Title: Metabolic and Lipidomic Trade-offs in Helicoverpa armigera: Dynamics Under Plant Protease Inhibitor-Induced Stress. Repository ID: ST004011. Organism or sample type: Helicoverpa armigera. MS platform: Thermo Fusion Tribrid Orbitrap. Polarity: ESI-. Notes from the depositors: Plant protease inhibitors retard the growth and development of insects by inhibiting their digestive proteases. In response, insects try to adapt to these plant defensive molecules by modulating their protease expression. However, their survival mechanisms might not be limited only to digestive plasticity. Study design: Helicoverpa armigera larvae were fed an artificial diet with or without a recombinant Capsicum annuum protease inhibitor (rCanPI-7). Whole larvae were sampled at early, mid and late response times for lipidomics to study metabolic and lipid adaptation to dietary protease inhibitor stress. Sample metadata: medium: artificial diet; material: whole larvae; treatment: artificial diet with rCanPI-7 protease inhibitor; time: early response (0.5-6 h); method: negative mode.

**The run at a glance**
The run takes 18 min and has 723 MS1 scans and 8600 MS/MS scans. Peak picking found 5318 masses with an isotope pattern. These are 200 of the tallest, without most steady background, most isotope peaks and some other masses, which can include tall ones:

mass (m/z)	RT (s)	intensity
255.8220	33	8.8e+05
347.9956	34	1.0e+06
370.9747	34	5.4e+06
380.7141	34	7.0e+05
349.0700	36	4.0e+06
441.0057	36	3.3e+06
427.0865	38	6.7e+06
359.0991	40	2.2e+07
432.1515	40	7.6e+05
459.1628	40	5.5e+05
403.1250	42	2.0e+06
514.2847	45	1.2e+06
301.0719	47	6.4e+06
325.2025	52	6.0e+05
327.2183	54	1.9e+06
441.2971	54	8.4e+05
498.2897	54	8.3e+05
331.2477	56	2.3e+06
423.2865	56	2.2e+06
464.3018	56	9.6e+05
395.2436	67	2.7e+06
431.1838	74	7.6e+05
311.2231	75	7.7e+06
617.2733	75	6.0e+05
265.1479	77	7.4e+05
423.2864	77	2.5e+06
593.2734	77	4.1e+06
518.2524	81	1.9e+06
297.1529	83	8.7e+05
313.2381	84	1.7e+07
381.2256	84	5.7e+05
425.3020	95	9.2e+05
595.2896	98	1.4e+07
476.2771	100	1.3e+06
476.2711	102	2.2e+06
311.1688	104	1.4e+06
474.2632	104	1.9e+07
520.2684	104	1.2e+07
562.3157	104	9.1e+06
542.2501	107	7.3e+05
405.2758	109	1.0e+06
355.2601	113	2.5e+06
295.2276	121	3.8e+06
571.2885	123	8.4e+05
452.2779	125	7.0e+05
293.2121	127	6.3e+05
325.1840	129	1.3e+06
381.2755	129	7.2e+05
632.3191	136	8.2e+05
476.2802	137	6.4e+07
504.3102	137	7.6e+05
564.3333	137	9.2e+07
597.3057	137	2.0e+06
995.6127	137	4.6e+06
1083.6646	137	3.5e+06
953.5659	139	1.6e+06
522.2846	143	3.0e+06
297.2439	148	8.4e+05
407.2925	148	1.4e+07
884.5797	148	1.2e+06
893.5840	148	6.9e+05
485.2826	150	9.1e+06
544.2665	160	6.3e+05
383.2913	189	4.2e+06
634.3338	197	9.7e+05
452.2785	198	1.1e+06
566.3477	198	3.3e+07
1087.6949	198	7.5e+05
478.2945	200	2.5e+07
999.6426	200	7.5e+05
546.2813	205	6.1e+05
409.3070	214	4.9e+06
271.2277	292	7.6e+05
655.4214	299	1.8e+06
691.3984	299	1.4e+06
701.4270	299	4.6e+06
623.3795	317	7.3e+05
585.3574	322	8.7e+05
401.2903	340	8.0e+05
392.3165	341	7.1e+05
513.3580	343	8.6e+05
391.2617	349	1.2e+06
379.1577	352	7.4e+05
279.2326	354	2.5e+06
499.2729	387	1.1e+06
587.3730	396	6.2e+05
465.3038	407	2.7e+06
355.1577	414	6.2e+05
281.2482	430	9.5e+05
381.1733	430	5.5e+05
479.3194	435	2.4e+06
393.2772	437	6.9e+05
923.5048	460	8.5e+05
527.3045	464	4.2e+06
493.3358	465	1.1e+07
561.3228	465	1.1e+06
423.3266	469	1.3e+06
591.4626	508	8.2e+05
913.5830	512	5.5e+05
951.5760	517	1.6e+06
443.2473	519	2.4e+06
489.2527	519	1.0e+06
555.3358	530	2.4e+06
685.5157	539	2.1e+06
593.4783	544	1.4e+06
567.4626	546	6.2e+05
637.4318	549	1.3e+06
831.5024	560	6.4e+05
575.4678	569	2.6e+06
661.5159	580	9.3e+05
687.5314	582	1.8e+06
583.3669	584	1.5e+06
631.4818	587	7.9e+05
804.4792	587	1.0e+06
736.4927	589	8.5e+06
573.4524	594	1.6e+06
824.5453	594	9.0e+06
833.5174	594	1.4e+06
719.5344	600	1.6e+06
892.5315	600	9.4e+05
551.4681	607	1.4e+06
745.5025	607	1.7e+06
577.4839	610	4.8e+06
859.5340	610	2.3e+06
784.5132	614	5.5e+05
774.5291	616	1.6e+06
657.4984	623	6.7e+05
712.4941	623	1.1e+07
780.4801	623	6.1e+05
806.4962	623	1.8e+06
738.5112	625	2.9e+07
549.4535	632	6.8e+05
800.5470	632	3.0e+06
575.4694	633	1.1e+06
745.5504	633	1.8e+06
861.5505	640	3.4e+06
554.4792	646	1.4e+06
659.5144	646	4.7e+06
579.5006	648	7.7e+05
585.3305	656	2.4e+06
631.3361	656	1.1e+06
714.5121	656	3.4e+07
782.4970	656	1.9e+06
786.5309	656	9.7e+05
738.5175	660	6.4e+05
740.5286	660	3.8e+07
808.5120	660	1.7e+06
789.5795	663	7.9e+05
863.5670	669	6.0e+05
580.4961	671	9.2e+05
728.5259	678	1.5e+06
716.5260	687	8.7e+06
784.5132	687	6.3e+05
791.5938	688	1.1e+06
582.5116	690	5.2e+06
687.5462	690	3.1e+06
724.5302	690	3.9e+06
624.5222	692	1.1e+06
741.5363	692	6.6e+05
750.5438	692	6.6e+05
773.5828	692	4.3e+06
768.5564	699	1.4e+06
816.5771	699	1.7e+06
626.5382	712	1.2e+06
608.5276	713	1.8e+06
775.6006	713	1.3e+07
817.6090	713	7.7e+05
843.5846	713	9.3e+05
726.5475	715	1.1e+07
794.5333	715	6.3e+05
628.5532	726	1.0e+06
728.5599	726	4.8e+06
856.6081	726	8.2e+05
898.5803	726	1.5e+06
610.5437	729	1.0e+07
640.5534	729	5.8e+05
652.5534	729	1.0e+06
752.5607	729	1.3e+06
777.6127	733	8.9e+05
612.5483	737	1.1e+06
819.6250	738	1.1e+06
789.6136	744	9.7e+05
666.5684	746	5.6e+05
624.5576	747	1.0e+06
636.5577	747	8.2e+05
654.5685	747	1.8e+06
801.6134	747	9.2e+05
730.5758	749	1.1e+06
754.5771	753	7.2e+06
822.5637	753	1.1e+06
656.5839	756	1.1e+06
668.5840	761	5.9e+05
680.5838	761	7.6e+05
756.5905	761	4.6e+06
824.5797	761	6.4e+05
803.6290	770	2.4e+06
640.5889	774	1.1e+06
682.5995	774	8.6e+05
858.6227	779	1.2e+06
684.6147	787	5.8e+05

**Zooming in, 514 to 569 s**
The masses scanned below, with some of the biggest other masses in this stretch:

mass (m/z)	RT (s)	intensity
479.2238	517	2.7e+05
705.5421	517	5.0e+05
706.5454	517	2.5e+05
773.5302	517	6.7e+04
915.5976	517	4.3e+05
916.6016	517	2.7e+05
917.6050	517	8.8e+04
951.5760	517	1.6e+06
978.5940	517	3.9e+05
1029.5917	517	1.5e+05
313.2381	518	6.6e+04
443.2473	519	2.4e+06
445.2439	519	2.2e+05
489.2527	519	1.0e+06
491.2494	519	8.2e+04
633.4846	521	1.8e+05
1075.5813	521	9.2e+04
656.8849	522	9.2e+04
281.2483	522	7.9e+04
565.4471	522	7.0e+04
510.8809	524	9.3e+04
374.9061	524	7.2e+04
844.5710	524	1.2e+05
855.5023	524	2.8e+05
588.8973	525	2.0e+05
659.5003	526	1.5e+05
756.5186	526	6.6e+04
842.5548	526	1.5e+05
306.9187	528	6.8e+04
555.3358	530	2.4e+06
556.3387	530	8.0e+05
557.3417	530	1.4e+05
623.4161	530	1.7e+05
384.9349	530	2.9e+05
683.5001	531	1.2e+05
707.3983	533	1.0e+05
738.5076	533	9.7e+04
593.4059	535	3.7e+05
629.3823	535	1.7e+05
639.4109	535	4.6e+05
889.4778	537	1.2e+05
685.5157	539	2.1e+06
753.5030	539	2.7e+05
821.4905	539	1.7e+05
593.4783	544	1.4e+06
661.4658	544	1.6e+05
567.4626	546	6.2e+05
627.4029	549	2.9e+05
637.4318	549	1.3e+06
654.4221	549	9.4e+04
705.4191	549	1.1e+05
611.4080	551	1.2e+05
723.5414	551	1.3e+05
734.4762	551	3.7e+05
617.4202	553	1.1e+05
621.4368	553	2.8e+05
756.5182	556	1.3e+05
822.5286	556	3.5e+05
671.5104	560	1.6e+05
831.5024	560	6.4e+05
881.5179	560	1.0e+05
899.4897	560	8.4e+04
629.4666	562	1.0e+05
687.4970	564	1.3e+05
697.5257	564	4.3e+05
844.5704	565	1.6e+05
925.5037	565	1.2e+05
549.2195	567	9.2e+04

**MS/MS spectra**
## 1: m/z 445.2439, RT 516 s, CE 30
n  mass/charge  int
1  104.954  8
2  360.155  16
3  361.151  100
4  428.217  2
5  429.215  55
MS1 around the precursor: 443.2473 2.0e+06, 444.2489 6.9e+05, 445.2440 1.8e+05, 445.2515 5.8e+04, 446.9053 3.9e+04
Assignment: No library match. Formula candidates: C23H33N4O5-, score 0.24.

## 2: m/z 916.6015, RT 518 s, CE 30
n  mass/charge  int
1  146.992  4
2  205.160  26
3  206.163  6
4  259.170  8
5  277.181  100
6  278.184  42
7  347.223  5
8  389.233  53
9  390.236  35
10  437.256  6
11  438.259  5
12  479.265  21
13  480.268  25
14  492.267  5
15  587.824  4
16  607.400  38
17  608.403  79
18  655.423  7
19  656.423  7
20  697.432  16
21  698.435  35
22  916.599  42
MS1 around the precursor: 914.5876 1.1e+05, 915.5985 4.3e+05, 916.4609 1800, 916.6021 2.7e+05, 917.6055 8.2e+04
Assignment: Tentatively CC(C)(C)c1cc(CCC(=O)OCC(CO)(COC(=O)CCc2cc(C(C)(C)C)c(O)c(C(C)(C)C)c2)COC(=O)CCc2cc(C(C)(C)C)c(O)c(C(C)(C)C)c2)cc(C(C)(C)C)c1O (C56H84O10, [M-H]-). The selected precursor is its M+1 isotope peak. Estimated probability 0.56.

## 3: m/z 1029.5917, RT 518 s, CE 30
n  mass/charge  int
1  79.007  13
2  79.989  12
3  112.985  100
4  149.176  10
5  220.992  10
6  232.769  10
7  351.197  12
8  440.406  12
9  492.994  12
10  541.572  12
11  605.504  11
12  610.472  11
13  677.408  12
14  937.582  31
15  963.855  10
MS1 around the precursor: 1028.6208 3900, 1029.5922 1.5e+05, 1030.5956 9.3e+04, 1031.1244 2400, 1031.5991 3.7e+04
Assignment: Composition C58H84F3O12-; not identified further. Estimated probability 0.94. Class: Benzene and substituted derivatives. This ion alone may not settle the call.
Assigned peaks:
  m/z 220.992 C4H4F3O7-
  m/z 112.985 C2F3O2-

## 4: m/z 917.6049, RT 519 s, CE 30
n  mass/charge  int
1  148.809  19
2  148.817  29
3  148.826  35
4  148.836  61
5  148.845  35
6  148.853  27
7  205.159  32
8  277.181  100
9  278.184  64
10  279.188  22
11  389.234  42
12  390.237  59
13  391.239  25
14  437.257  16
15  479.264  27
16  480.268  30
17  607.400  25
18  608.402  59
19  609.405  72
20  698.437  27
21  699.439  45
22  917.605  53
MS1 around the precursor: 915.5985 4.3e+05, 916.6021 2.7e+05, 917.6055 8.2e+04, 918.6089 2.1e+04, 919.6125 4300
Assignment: Tentative composition C56H83O10-. The selected precursor is its M+2 isotope peak.

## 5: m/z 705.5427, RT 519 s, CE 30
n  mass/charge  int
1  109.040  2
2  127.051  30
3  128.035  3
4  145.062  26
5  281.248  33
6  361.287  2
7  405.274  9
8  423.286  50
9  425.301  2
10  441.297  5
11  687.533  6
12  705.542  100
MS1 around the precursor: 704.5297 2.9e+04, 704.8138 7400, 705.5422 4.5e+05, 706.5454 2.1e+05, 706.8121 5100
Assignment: Tentative composition C41H73N2O7-. Estimated probability 0.84. Class: Carboxylic acids and derivatives.
Assigned peaks:
  m/z 705.542 precursor
  m/z 687.533 C41H71N2O6-
  m/z 441.297 C23H41N2O6-
  m/z 423.286 C23H39N2O5-
  m/z 405.274 C23H37N2O4-
  m/z 281.248 C18H33O2-
  m/z 145.062 C5H9N2O3-
  m/z 128.035 C5H6NO3-
  m/z 127.051 C5H7N2O2-
  m/z 109.040 C5H5N2O-

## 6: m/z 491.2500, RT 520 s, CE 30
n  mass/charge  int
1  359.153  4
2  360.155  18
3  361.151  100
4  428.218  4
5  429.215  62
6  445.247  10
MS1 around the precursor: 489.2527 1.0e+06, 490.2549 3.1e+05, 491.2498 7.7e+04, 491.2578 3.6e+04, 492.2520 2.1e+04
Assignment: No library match. Formula candidates: C24H35N4O7-, score 0.16.

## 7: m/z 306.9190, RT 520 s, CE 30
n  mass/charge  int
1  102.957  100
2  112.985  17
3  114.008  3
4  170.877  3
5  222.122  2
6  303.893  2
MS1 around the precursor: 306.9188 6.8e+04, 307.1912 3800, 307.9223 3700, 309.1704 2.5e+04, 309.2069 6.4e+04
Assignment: Likely inorganic or metal-containing ion. Estimated probability 0.65.

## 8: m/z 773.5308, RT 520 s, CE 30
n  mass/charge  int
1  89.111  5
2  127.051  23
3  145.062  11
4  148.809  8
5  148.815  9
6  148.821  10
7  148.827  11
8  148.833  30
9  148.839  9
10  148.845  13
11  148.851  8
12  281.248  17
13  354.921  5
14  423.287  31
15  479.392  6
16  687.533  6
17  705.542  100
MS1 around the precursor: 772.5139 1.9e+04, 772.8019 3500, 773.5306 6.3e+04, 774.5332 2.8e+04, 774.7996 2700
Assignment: Tentative composition C42H74N2NaO9-. This ion alone may not settle the call. Estimated probability 0.63.
Assigned peaks:
  m/z 687.533 C41H71N2O6-
  m/z 479.392 C26H55O7-
  m/z 281.248 C18H33O2-
  m/z 145.062 C5H9N2O3-
  m/z 127.051 C5H7N2O2-

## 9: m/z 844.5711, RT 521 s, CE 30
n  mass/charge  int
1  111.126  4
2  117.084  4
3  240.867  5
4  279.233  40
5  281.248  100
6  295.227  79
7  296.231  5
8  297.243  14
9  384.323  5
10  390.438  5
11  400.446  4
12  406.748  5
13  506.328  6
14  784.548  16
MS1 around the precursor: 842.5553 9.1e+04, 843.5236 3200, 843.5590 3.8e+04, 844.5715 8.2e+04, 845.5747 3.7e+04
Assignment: Probably PC 36:3;O, C44H82NO9P, as [M+HCOO]-. Estimated probability 0.85.
Assigned peaks:
  m/z 784.548 C43H79NO9P-
  m/z 297.243 C18H33O3-
  m/z 295.227 C18H31O3-
  m/z 281.248 C18H33O2-
  m/z 279.233 C18H31O2-

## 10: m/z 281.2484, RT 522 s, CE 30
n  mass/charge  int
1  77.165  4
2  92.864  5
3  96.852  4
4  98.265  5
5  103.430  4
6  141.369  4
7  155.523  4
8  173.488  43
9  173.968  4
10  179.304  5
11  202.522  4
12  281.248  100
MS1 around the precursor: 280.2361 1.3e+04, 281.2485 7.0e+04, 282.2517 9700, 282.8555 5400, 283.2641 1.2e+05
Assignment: Tentative composition C18H33O2-. This scan alone may not settle the call.

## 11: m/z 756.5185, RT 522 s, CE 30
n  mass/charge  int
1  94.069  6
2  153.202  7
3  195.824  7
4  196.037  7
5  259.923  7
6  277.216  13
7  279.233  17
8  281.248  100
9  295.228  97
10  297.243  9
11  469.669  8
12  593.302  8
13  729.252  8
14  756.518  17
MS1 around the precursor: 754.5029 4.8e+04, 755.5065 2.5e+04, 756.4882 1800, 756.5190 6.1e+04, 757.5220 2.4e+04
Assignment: Tentatively the lipid PE 36:3;O (C41H76NO9P, [M-H]-). Estimated probability 0.94.
Assigned peaks:
  m/z 756.518 precursor
  m/z 297.243 C18H33O3-
  m/z 295.228 C18H31O3-
  m/z 281.248 C18H33O2-
  m/z 279.233 C18H31O2-
  m/z 277.216 C18H29O2-
  m/z 196.037 C5H11NO5P-

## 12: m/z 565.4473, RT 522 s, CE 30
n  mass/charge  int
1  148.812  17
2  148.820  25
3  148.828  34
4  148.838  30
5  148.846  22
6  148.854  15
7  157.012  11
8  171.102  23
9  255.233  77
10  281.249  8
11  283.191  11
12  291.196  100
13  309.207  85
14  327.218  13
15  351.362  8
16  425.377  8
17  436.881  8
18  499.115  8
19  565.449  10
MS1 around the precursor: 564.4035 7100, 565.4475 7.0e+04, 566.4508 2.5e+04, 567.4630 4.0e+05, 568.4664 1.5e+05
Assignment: Composition C34H61O6-; not identified further. Estimated probability 0.96. Class: Fatty Acyls.
Assigned peaks:
  m/z 565.449 precursor
  m/z 351.362 C24H47O-
  m/z 327.218 C18H31O5-
  m/z 309.207 C18H29O4-
  m/z 291.196 C18H27O3-
  m/z 283.191 C16H27O4-
  m/z 281.249 C18H33O2-
  m/z 255.233 C16H31O2-
  m/z 171.102 C9H15O3-

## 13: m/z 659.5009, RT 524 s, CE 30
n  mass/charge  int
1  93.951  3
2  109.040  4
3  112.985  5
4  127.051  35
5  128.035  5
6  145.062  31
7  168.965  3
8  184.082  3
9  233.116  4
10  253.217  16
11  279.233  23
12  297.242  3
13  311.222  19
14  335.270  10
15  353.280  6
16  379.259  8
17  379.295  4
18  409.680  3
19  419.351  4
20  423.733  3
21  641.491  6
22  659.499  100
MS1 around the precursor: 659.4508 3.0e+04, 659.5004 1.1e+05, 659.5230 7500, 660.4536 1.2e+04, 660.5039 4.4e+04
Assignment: Tentative composition C39H67N2O6-. Estimated probability 0.89.
Assigned peaks:
  m/z 659.499 precursor
  m/z 641.491 C39H65N2O5-
  m/z 379.295 C22H39N2O3-
  m/z 379.259 C21H35N2O4-
  m/z 353.280 C20H37N2O3-
  m/z 335.270 C20H35N2O2-
  m/z 311.222 C18H31O4-
  m/z 297.242 C18H33O3-
  m/z 279.233 C18H31O2-
  m/z 253.217 C16H29O2-
  m/z 184.082 C5H14NO6-
  m/z 145.062 C5H9N2O3-
  m/z 128.035 C5H6NO3-
  m/z 127.051 C5H7N2O2-
  m/z 109.040 C5H5N2O-

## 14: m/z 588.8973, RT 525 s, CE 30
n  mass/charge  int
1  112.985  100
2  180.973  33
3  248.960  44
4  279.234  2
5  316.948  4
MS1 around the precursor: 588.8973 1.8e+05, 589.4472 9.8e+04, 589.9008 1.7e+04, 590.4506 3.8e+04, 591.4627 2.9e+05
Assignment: Likely inorganic or metal-containing ion. Estimated probability 0.80.

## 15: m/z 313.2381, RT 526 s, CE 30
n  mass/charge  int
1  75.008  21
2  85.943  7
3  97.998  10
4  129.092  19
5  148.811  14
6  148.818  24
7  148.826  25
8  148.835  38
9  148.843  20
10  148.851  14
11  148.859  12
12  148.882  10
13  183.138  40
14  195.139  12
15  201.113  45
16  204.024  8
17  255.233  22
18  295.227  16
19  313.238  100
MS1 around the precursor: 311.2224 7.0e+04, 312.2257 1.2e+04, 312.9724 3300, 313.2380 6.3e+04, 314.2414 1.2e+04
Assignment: Composition C18H33O4-; not identified further.

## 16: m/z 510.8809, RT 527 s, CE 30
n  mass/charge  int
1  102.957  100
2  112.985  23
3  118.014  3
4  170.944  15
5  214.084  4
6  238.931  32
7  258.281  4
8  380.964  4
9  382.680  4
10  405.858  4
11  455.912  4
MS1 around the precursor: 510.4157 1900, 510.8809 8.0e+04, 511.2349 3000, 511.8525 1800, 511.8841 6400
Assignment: Likely inorganic or metal-containing ion. Estimated probability 0.80.

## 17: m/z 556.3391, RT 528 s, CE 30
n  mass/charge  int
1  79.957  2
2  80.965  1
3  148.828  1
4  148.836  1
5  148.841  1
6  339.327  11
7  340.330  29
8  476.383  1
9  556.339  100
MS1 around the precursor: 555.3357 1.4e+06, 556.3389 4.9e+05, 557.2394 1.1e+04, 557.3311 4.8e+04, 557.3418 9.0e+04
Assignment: Composition C30H51O7S-; not identified further. The selected precursor is its M+1 isotope peak.

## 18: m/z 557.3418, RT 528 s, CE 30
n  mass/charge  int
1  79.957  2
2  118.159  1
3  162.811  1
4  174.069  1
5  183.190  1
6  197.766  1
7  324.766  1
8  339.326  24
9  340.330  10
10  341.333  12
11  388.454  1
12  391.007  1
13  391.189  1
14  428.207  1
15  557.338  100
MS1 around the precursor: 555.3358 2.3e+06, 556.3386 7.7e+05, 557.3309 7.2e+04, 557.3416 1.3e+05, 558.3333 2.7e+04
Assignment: Tentative composition C30H51O7S-. The selected precursor is its M+2 isotope peak. Estimated probability 0.59.

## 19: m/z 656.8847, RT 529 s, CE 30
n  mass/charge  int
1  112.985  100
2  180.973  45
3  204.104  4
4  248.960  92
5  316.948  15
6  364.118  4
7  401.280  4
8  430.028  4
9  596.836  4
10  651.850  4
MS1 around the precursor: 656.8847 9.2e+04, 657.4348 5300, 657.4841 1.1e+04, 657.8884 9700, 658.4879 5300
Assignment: Likely inorganic or metal-containing ion. Estimated probability 0.80.

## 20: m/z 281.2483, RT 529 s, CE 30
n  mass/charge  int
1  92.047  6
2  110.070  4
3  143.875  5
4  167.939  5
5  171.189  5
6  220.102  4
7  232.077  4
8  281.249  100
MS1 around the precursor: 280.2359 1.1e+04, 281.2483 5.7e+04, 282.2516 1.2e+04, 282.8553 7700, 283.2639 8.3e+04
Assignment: Tentative composition C18H33O2-. May be an in-source fragment.

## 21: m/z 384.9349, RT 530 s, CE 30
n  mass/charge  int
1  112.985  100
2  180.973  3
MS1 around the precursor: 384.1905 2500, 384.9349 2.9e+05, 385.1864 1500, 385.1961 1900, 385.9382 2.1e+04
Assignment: Likely salt cluster ion: C6O6F9Na2-. Estimated probability 0.96.

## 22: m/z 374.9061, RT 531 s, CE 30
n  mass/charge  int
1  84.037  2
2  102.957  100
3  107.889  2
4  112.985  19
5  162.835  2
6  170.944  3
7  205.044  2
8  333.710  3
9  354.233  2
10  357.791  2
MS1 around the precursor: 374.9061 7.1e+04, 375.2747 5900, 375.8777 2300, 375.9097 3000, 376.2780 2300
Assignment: Likely salt cluster ion: C5H5O10ClNa5-. Estimated probability 0.97.

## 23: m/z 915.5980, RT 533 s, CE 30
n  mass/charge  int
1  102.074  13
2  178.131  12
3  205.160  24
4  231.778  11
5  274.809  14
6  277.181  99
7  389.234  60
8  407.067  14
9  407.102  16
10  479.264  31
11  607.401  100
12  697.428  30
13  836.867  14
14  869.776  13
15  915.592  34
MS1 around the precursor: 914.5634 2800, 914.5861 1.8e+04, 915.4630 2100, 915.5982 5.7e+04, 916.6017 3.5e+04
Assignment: Tentatively CC(C)(C)c1cc(CCC(=O)OCC(CO)(COC(=O)CCc2cc(C(C)(C)C)c(O)c(C(C)(C)C)c2)COC(=O)CCc2cc(C(C)(C)C)c(O)c(C(C)(C)C)c2)cc(C(C)(C)C)c1O (C56H84O10, [M-H]-). Estimated probability 0.59.
Assigned peaks:
  m/z 915.592 precursor
  m/z 697.428 C41H61O9-
  m/z 607.401 C38H55O6-
  m/z 479.264 C26H39O8-
  m/z 389.234 C23H33O5-
  m/z 277.181 C17H25O3-
  m/z 205.160 C14H21O-
Candidates for C56H84O10 [M-H]-, with the chance of each:
  CC(C)(C)c1cc(CCC(=O)OCC(CO)(COC(=O)CCc2cc(C(C)(C)C)c(O)c(C(C)(C)C)c2)COC(=O)CCc2cc(C(C)(C)C)c(O)c(C(C)(C)C)c2)cc(C(C)(C)C)c1O (59%)
  not listed (41%)

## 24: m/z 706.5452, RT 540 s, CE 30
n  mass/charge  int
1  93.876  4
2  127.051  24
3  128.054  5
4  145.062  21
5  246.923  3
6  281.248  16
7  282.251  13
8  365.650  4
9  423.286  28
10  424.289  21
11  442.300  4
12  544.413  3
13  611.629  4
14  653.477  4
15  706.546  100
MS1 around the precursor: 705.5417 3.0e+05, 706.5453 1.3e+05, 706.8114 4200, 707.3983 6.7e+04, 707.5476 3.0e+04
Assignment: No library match. Formula: undetermined.

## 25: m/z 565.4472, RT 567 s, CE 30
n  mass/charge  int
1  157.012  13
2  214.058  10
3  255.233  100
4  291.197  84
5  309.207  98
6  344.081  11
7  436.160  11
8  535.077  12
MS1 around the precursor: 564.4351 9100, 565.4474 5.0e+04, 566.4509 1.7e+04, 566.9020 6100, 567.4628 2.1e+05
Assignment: Tentative composition C34H61O6-. Estimated probability 0.75.
Assigned peaks:
  m/z 309.207 C18H29O4-
  m/z 291.197 C18H27O3-
  m/z 255.233 C16H31O2-

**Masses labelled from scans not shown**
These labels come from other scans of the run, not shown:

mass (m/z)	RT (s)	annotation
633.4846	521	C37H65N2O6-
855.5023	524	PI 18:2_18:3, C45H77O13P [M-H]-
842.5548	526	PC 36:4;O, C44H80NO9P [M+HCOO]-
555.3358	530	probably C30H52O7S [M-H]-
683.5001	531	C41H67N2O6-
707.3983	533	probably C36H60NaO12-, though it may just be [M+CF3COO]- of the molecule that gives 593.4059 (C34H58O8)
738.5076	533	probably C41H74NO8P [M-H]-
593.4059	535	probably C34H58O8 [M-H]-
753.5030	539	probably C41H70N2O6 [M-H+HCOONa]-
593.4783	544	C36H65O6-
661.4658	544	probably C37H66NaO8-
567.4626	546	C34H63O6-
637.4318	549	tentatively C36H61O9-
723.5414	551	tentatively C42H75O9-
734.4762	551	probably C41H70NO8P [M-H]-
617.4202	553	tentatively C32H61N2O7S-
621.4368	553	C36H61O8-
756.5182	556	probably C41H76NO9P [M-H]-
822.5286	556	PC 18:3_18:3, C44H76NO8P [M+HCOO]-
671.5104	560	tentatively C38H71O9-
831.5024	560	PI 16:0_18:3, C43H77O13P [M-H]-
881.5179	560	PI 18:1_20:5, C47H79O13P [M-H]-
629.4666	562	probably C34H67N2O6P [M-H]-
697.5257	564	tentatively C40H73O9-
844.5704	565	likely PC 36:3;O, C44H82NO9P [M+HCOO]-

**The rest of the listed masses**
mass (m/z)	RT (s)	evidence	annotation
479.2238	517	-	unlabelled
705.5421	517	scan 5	tentatively C41H73N2O7-
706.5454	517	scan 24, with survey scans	probably an isotope peak of 705.5421
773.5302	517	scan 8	tentatively C42H74N2NaO9-
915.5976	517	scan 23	tentatively CC(C)(C)c1cc(CCC(=O)OCC(CO)(COC(=O)CCc2cc(C(C)(C)C)c(O)c(C(C)(C)C)c2)COC(=O)CCc2cc(C(C)(C)C)c(O)c(C(C)(C)C)c2)cc(C(C)(C)C)c1O, C56H84O10 [M-H]-, usually a lab contaminant
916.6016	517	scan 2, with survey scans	probably an isotope peak of 915.5976
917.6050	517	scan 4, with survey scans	probably an isotope peak of 915.5976
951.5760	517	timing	probably [M+Cl]- of the molecule that gives 915.5976 (C56H84O10), usually a lab contaminant
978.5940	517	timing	probably [M+NO3]- of the molecule that gives 915.5976 (C56H84O10), usually a lab contaminant
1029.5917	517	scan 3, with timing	probably [M+CF3COO]- of the molecule that gives 915.5976 (C56H84O10), usually a lab contaminant
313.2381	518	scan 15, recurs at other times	probably C18H33O4- (perhaps background, or a peak's tail)
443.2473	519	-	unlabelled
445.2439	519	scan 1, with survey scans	probably an isotope peak of 443.2473
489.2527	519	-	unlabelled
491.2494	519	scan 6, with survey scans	probably an isotope peak of 489.2527
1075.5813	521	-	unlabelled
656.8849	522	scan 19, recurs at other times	probably an inorganic or metal-containing ion (perhaps background, or a peak's tail)
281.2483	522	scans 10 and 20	tentatively C18H33O2-
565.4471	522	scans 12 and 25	C34H61O6-
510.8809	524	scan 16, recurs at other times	probably an inorganic or metal-containing ion (perhaps background, or a peak's tail)
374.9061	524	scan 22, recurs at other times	probably a salt cluster ion (perhaps background, or a peak's tail)
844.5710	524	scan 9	likely PC 36:3;O, C44H82NO9P [M+HCOO]-
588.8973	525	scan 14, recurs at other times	probably an inorganic or metal-containing ion (perhaps background, or a peak's tail)
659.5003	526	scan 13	tentatively C39H67N2O6-
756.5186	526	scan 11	tentatively PE 36:3;O, C41H76NO9P [M-H]-
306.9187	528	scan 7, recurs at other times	probably an inorganic or metal-containing ion (perhaps background, or a peak's tail)
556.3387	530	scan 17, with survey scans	probably an isotope peak of 555.3358
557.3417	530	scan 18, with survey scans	probably an isotope peak of 555.3358
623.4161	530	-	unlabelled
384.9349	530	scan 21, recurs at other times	probably a salt cluster ion (perhaps background, or a peak's tail)
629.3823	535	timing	probably [M+Cl]- of the molecule that gives 593.4059 (C34H58O8)
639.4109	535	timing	probably [M+HCOO]- of the molecule that gives 593.4059 (C34H58O8)
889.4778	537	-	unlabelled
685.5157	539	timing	probably [M-H]- of the molecule that gives 753.5030 (C41H70N2O6)
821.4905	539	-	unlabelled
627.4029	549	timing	probably [M+Cl]- of the molecule that gives 637.4318 (tentatively C35H60O7)
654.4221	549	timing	probably [M+NO3]- of the molecule that gives 637.4318 (tentatively C35H60O7)
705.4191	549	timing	probably [M+HCOO+HCOONa]- of the molecule that gives 637.4318 (tentatively C35H60O7)
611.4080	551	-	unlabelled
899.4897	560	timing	probably [M-H+HCOONa]- of the molecule that gives 831.5024 (PI 16:0_18:3)
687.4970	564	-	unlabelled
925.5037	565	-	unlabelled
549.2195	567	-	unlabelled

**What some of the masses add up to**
- At 517 s, 4 masses probably come from one molecule, tentatively CC(C)(C)c1cc(CCC(=O)OCC(CO)(COC(=O)CCc2cc(C(C)(C)C)c(O)c(C(C)(C)C)c2)COC(=O)CCc2cc(C(C)(C)C)c(O)c(C(C)(C)C)c2)cc(C(C)(C)C)c1O (C56H84O10), usually a lab contaminant: 915.5976 [M-H]-, 951.5760 [M+Cl]-, 978.5940 [M+NO3]- and 1029.5917 [M+CF3COO]-.
- At 535 s, 3 masses probably come from one molecule, C34H58O8: 593.4059 [M-H]-, 639.4109 [M+HCOO]- and 629.3823 [M+Cl]-.
- At 539 s, 2 masses probably come from one molecule, C41H70N2O6: 753.5030 [M-H+HCOONa]- and 685.5157 [M-H]-.
- At 549 s, 4 masses probably come from one molecule, C35H60O7: 637.4318 [M+HCOO]-, 627.4029 [M+Cl]-, 654.4221 [M+NO3]- and 705.4191 [M+HCOO+HCOONa]-.
- At 560 s, 2 masses probably come from one molecule, PI 16:0_18:3 (C43H77O13P): 831.5024 [M-H]- and 899.4897 [M-H+HCOONa]-.